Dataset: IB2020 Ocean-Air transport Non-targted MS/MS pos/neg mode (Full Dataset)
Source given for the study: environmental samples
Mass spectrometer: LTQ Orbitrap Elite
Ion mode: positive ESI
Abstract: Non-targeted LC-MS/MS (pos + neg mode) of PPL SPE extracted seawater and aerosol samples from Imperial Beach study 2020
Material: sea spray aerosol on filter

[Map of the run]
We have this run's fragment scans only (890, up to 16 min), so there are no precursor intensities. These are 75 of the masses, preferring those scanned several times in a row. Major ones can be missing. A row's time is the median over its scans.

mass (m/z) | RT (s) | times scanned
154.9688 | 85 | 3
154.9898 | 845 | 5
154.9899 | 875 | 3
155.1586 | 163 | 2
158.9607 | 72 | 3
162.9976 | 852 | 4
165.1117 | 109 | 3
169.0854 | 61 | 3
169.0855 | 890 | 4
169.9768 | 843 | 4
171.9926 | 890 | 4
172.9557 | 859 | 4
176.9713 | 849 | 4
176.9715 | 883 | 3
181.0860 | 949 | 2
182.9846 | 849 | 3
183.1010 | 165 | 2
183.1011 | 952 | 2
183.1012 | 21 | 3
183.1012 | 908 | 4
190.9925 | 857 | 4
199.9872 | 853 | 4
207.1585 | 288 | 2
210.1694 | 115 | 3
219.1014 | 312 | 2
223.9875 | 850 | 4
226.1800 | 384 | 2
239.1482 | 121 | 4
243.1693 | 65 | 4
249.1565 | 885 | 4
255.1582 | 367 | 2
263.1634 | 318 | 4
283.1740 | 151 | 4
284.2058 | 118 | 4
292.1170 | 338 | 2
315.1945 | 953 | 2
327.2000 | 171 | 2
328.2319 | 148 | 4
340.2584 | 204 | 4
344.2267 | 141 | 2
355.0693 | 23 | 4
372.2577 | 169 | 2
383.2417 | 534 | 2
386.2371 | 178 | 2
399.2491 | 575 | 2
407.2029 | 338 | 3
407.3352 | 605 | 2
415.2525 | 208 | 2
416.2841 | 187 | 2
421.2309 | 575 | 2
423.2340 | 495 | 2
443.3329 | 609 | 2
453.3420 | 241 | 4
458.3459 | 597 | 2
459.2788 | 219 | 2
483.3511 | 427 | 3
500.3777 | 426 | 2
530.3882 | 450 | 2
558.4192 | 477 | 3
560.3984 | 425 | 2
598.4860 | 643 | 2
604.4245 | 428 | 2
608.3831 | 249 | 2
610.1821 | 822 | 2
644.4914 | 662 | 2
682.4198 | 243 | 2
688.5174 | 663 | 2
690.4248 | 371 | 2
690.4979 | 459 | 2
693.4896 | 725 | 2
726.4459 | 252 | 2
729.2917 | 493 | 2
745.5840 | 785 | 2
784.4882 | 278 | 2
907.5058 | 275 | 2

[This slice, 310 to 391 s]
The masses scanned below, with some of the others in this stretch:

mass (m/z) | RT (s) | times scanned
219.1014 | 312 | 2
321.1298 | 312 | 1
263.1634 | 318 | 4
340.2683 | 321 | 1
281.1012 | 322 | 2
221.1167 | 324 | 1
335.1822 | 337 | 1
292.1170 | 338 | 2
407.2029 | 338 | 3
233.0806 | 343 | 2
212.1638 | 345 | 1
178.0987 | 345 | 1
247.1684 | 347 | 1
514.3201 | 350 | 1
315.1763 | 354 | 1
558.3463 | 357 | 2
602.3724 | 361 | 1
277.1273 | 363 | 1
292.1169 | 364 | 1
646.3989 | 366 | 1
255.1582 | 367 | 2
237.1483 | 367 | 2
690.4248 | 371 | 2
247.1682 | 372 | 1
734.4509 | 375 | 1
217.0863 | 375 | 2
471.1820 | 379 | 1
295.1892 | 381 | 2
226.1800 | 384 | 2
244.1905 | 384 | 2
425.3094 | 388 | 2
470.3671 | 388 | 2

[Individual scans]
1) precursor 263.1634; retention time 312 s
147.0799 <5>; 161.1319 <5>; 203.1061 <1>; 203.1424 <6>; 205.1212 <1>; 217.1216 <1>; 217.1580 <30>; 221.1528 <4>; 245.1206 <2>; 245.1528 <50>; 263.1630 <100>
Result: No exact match. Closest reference: Terrecyclic Acid, C=C1C(=O)CC2C3CCC(C(=O)O)C12CC3(C)C ([M+H]+ 249.1485), shifted by +14.0157 (+CH2). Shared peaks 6, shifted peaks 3. Ion C16H23O3+, neutral C16H22O3. The scaffold is a hypothesis.
Peaks: 263.1630: precursor | 245.1528: C16H21O2+ (H2O lost) | 221.1528: C14H21O2+ (C2H2O lost) | 217.1580: C15H21O+ (CH2O2 lost) | 203.1424: C14H19O+ (C2H4O2 lost) | 161.1319: C12H17+ (C4H6O3 lost) | 147.0799: C10H11O+ (C6H12O2 lost)

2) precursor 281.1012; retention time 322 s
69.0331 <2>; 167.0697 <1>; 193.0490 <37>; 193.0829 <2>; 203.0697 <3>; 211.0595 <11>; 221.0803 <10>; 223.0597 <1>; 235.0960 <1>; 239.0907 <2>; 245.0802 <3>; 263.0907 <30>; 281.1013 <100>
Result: C14H17O6+; most likely C14H16O6 as [M+H]+. No structure assigned. (p = 0.81).
Peaks: 281.1013: precursor | 263.0907: C14H15O5+ (H2O lost) | 245.0802: C14H13O4+ (2 H2O lost) | 239.0907: C12H15O5+ (C2H2O lost) | 221.0803: C12H13O4+ (C2H4O2 lost) | 211.0595: C10H11O5+ (C4H6O lost) | 203.0697: C12H11O3+ (C2H6O3 lost) | 193.0490: C10H9O4+ (C4H8O2 lost) | 69.0331: C4H5O+

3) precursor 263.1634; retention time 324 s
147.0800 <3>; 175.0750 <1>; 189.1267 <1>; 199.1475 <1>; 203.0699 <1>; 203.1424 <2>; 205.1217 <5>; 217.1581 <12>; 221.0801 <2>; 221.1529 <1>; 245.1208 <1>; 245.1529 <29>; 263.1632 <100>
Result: The ion is C16H23O3+. (p = 1.00).
Peaks: 263.1632: precursor | 245.1529: C16H21O2+ (H2O lost) | 217.1581: C15H21O+ (CH2O2 lost) | 205.1217: C13H17O2+ (C3H6O lost) | 203.1424: C14H19O+ (C2H4O2 lost) | 147.0800: C10H11O+ (C6H12O2 lost)

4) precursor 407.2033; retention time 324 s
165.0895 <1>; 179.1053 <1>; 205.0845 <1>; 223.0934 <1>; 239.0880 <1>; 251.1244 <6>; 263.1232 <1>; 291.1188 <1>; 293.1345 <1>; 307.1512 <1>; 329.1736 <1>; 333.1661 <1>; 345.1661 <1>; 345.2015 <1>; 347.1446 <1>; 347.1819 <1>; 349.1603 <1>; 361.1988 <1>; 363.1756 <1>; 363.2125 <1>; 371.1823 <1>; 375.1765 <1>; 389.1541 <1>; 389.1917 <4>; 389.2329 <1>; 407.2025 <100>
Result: C20H32NaO7+; most likely C20H32O7 as [M+Na]+. No structure assigned. (p = 0.96).
Possible structures for C20H32O7 [M+Na]+ (probability): CCC1C(O)C(C)C(=O)C=CC=CCC(C)OC(=O)CC(O)C(OC)C1O: 7% | CCC1CC(C)C(=O)C=CC=CC(O)C(C)OC(=O)CC(O)C(OC)C1O: 6% | other: 87%
Peaks: 407.2025: precursor | 389.1917: C20H30NaO6+ (H2O lost) | 375.1765: C19H28NaO6+ (CH4O lost) | 363.2125: C19H32NaO5+ (CO2 lost) | 363.1756: C18H28NaO6+ (C2H4O lost) | 349.1603: C17H26NaO6+ (C3H6O lost) | 347.1819: C18H28NaO5+ (C2H4O2 lost) | 347.1446: C17H24NaO6+ (C3H8O lost) | 345.2015: C19H30NaO4+ (CH2O3 lost) | 345.1661: C18H26NaO5+ (C2H6O2 lost) | 333.1661: C17H26NaO5+ (C3H6O2 lost) | 329.1736: C20H25O4+ | 293.1345: C14H22NaO5+ (C6H10O2 lost) | 291.1188: C14H20NaO5+ (C6H12O2 lost) | 263.1232: C13H20NaO4+ (C7H12O3 lost) | 251.1244: C12H20NaO4+ (C8H12O3 lost) | 239.0880: C10H16NaO5+ (C10H16O2 lost) | 223.0934: C10H16NaO4+ (C10H16O3 lost) | 205.0845: C12H13O3+ | 179.1053: C11H15O2+ | 165.0895: C10H13O2+

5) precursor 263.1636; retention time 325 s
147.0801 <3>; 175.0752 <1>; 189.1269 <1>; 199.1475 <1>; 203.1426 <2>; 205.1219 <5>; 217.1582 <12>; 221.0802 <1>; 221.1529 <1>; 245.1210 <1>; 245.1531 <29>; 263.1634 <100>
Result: C16H23O3+; most likely C16H22O3 as [M+H]+. No structure assigned. (p = 0.96).
Peaks: 263.1634: precursor | 245.1531: C16H21O2+ (H2O lost) | 217.1582: C15H21O+ (CH2O2 lost) | 205.1219: C13H17O2+ (C3H6O lost) | 203.1426: C14H19O+ (C2H4O2 lost) | 147.0801: C10H11O+ (C6H12O2 lost)

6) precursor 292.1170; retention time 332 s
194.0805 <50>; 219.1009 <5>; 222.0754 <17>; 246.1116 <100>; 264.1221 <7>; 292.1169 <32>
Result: The ion is C15H18NO5+. (p = 1.00).
Peaks: 292.1169: precursor | 264.1221: C14H18NO4+ (CO lost) | 246.1116: C14H16NO3+ (CH2O2 lost) | 222.0754: C11H12NO4+ (C4H6O lost) | 219.1009: C13H15O3+ (C2H3NO2 lost) | 194.0805: C10H12NO3+ (C5H6O2 lost)

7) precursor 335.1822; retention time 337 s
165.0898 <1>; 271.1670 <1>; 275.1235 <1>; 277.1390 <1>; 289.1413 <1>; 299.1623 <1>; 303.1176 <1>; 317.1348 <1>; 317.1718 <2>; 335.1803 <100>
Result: Tentative composition C17H28NaO5+. This scan alone may not settle the call.

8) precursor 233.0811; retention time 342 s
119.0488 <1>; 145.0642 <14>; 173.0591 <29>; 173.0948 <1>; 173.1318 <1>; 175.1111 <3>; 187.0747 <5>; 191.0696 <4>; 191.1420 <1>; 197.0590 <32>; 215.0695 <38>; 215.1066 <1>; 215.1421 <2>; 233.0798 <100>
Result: The ion is C13H13O4+. (p = 1.00).
Peaks: 233.0798: precursor | 215.0695: C13H11O3+ (H2O lost) | 197.0590: C13H9O2+ (2 H2O lost) | 191.0696: C11H11O3+ (C2H2O lost) | 187.0747: C12H11O2+ (CH2O2 lost) | 173.0591: C11H9O2+ (C2H4O2 lost) | 145.0642: C10H9O+ (C3H4O3 lost)

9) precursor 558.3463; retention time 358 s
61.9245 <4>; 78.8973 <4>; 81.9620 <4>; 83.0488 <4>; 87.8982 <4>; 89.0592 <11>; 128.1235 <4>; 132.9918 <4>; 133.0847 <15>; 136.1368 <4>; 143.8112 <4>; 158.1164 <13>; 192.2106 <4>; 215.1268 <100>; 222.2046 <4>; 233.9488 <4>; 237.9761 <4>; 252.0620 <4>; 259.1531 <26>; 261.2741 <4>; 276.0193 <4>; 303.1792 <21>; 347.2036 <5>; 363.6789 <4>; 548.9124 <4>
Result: C25H52NO12+; most likely C25H48O12 as [M+NH4]+. No structure assigned. (p = 0.93).
Possible structures for C25H48O12 [M+NH4]+ (probability): O=C(O)CCCCCCCC(=O)OCCOCCOCCOCCOCCOCCOCCOCCO (in silico): 13% | O=C(CCCCCCCC(=O)OCCOCCOCCOCCO)OCCOCCOCCOCCO (in silico): 9% | other: 78%
Peaks: 303.1792: C15H27O6+ | 259.1531: C13H23O5+ | 215.1268: C11H19O4+ | 158.1164: C8H16NO2+ | 133.0847: C6H13O3+ | 89.0592: C4H9O2+ | 83.0488: C5H7O+

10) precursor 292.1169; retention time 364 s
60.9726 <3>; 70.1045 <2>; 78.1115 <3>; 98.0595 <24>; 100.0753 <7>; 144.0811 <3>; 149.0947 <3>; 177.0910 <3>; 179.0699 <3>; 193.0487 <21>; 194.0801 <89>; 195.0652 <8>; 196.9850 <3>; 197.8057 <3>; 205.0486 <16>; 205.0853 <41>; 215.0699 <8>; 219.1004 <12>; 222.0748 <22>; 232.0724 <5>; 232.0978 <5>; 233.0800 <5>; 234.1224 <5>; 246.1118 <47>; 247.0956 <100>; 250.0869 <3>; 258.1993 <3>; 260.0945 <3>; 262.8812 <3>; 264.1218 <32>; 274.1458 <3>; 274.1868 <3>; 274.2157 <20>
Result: C15H18NO5+; most likely C15H17NO5 as [M+H]+. No structure assigned. (p = 0.87).
Peaks: 264.1218: C14H18NO4+ (CO lost) | 247.0956: C14H15O4+ (CH3NO lost) | 246.1118: C14H16NO3+ (CH2O2 lost) | 233.0800: C13H13O4+ (C2H5NO lost) | 222.0748: C11H12NO4+ (C4H6O lost) | 219.1004: C13H15O3+ (C2H3NO2 lost) | 215.0699: C13H11O3+ (C2H7NO2 lost) | 205.0853: C12H13O3+ (C3H5NO2 lost) | 205.0486: C11H9O4+ (C4H9NO lost) | 195.0652: C10H11O4+ (C5H7NO lost) | 194.0801: C10H12NO3+ (C5H6O2 lost) | 193.0487: C10H9O4+ (C5H9NO lost) | 100.0753: C5H10NO+ (C10H8O4 lost) | 98.0595: C5H8NO+ (C10H10O4 lost)

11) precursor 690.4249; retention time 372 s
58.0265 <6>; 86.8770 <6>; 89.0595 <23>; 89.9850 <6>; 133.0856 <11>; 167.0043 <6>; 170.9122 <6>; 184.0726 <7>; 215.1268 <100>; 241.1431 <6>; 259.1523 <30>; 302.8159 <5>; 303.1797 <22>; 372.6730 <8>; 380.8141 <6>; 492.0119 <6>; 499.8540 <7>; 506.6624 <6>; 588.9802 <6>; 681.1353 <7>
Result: C31H64NO15+; most likely C31H60O15 as [M+NH4]+. No structure assigned. (p = 0.94).
Possible structures for C31H60O15 [M+NH4]+ (probability): O=C(O)CCCCCCCC(=O)OCCOCCOCCOCCOCCOCCOCCOCCOCCOCCOCCO (in silico): 20% | other: 80%
Peaks: 303.1797: C15H27O6+ | 259.1523: C13H23O5+ | 241.1431: C13H21O4+ | 215.1268: C11H19O4+ | 133.0856: C6H13O3+ | 89.0595: C4H9O2+

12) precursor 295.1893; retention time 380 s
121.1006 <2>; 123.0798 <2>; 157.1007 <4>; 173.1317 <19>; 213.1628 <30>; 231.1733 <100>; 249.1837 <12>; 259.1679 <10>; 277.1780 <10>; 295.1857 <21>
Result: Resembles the [M+H]+ spectrum of Zaluzanin C, 15-hydroxy (C=C1C(=O)OC2C1CCC(=C)C1CC(O)C(CO)C12, m/z 265.1434); the precursor differs by +C2H6. (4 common, 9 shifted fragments) So [M+H]+ of C17H26O4. Treat the relationship as a lead only.
Peaks: 295.1857: precursor | 277.1780: C17H25O3+ (H2O lost) | 259.1679: C17H23O2+ (2 H2O lost) | 249.1837: C16H25O2+ (CH2O2 lost) | 231.1733: C16H23O+ (CH2O2 + H2O lost) | 213.1628: C16H21+ | 173.1317: C13H17+ (C4H10O4 lost) | 157.1007: C12H13+ | 121.1006: C9H13+ (C8H14O4 lost)

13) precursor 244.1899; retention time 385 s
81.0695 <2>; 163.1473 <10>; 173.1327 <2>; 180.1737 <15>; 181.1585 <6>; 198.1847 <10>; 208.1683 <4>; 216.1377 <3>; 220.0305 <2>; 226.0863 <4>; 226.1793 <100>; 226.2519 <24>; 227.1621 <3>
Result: C13H26NO3+; most likely C13H25NO3 as [M+H]+. No structure assigned. (p = 0.95).
Possible structures for C13H25NO3 [M+H]+ (probability): 13-amino-13-oxotridecanoic acid, NC(=O)CCCCCCCCCCCC(=O)O (in silico): 8% | N-Undecanoylglycine, CCCCCCCCCCC(=O)NCC(=O)O: 5% | NCCCC(=O)CCCCCCCCC(=O)O (in silico): 4% | other: 83%
Peaks: 226.1793: C13H24NO2+ (H2O lost) | 208.1683: C13H22NO+ (2 H2O lost) | 198.1847: C12H24NO+ (CH2O2 lost) | 181.1585: C12H21O+ (CH5NO2 lost) | 180.1737: C12H22N+ (CH2O2 + H2O lost) | 163.1473: C12H19+

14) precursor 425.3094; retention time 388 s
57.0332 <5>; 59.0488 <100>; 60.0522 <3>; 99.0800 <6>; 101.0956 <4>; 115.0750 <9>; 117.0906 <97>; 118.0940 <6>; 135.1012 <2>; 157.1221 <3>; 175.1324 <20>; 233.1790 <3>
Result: [M+H]+, C21H44O8, CC(O)COC(C)COC(C)COC(C)COC(C)COC(C)COC(C)CO, PPG (7) [level 2].
Peaks: 175.1324: C9H19O3+ | 157.1221: C9H17O2+ | 117.0906: C6H13O2+ | 101.0956: C6H13O+ | 99.0800: C6H11O+ | 59.0488: C3H7O+ | 57.0332: C3H5O+

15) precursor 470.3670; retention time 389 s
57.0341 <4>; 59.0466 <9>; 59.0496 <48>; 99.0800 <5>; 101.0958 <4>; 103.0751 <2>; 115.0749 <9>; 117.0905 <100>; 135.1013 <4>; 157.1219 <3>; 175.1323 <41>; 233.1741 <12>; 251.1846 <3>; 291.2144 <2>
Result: C23H52NO8+; most likely C23H48O8 as [M+NH4]+. No structure assigned. (p = 0.97).
Possible structures for C23H48O8 [M+NH4]+ (probability): CCOC(C)COC(C)COC(C)COC(C)COC(C)COC(C)COC(C)CO: 24% | CCOCC(C)OCC(C)OCC(C)OCC(C)OCC(C)OCC(C)OCC(C)O: 22% | other: 54%
Peaks: 233.1741: C12H25O4+ | 175.1323: C9H19O3+ | 117.0905: C6H13O2+ | 115.0749: C6H11O2+ | 101.0958: C6H13O+ | 99.0800: C6H11O+ | 59.0496: C3H7O+

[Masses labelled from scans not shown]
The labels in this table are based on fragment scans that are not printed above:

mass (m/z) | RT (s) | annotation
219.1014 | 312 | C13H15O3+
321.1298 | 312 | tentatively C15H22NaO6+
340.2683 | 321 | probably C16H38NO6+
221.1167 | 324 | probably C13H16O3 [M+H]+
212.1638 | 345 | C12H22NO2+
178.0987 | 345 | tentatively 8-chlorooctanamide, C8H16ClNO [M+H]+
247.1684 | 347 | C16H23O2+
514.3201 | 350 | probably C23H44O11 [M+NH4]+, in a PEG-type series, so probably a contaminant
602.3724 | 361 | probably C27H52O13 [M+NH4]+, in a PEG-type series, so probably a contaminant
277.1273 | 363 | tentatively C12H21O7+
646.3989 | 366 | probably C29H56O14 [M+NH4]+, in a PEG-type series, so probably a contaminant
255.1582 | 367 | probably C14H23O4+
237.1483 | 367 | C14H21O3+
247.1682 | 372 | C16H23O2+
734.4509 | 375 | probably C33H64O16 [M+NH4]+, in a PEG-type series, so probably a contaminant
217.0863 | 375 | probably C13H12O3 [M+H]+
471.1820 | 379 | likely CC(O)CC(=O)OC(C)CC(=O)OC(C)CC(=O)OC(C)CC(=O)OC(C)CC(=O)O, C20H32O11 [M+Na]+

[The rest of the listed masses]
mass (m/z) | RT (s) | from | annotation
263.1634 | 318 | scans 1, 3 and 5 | probably C16H22O3 [M+H]+
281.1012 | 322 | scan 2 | probably C14H16O6 [M+H]+
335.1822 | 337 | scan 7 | tentatively C17H28NaO5+
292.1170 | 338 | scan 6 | C15H18NO5+
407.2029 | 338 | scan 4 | probably C20H32O7 [M+Na]+
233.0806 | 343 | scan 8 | C13H13O4+
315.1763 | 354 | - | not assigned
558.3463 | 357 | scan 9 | probably C25H48O12 [M+NH4]+, in a PEG-type series, so probably a contaminant
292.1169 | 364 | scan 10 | probably C15H17NO5 [M+H]+
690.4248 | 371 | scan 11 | probably C31H60O15 [M+NH4]+, in a PEG-type series, so probably a contaminant
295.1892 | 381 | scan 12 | probably C17H26O4 [M+H]+
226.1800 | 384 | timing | probably [M+H-H2O]+ of the molecule that gives 244.1905 (C13H25NO3)
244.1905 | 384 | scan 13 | probably C13H25NO3 [M+H]+
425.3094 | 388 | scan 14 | putatively PPG (7), C21H44O8 [M+H]+, usually a lab contaminant
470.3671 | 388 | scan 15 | probably C23H48O8 [M+NH4]+

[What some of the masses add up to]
- At 384 s, 2 masses probably come from one molecule, C13H25NO3: 244.1905 [M+H]+ and 226.1800 [M+H-H2O]+.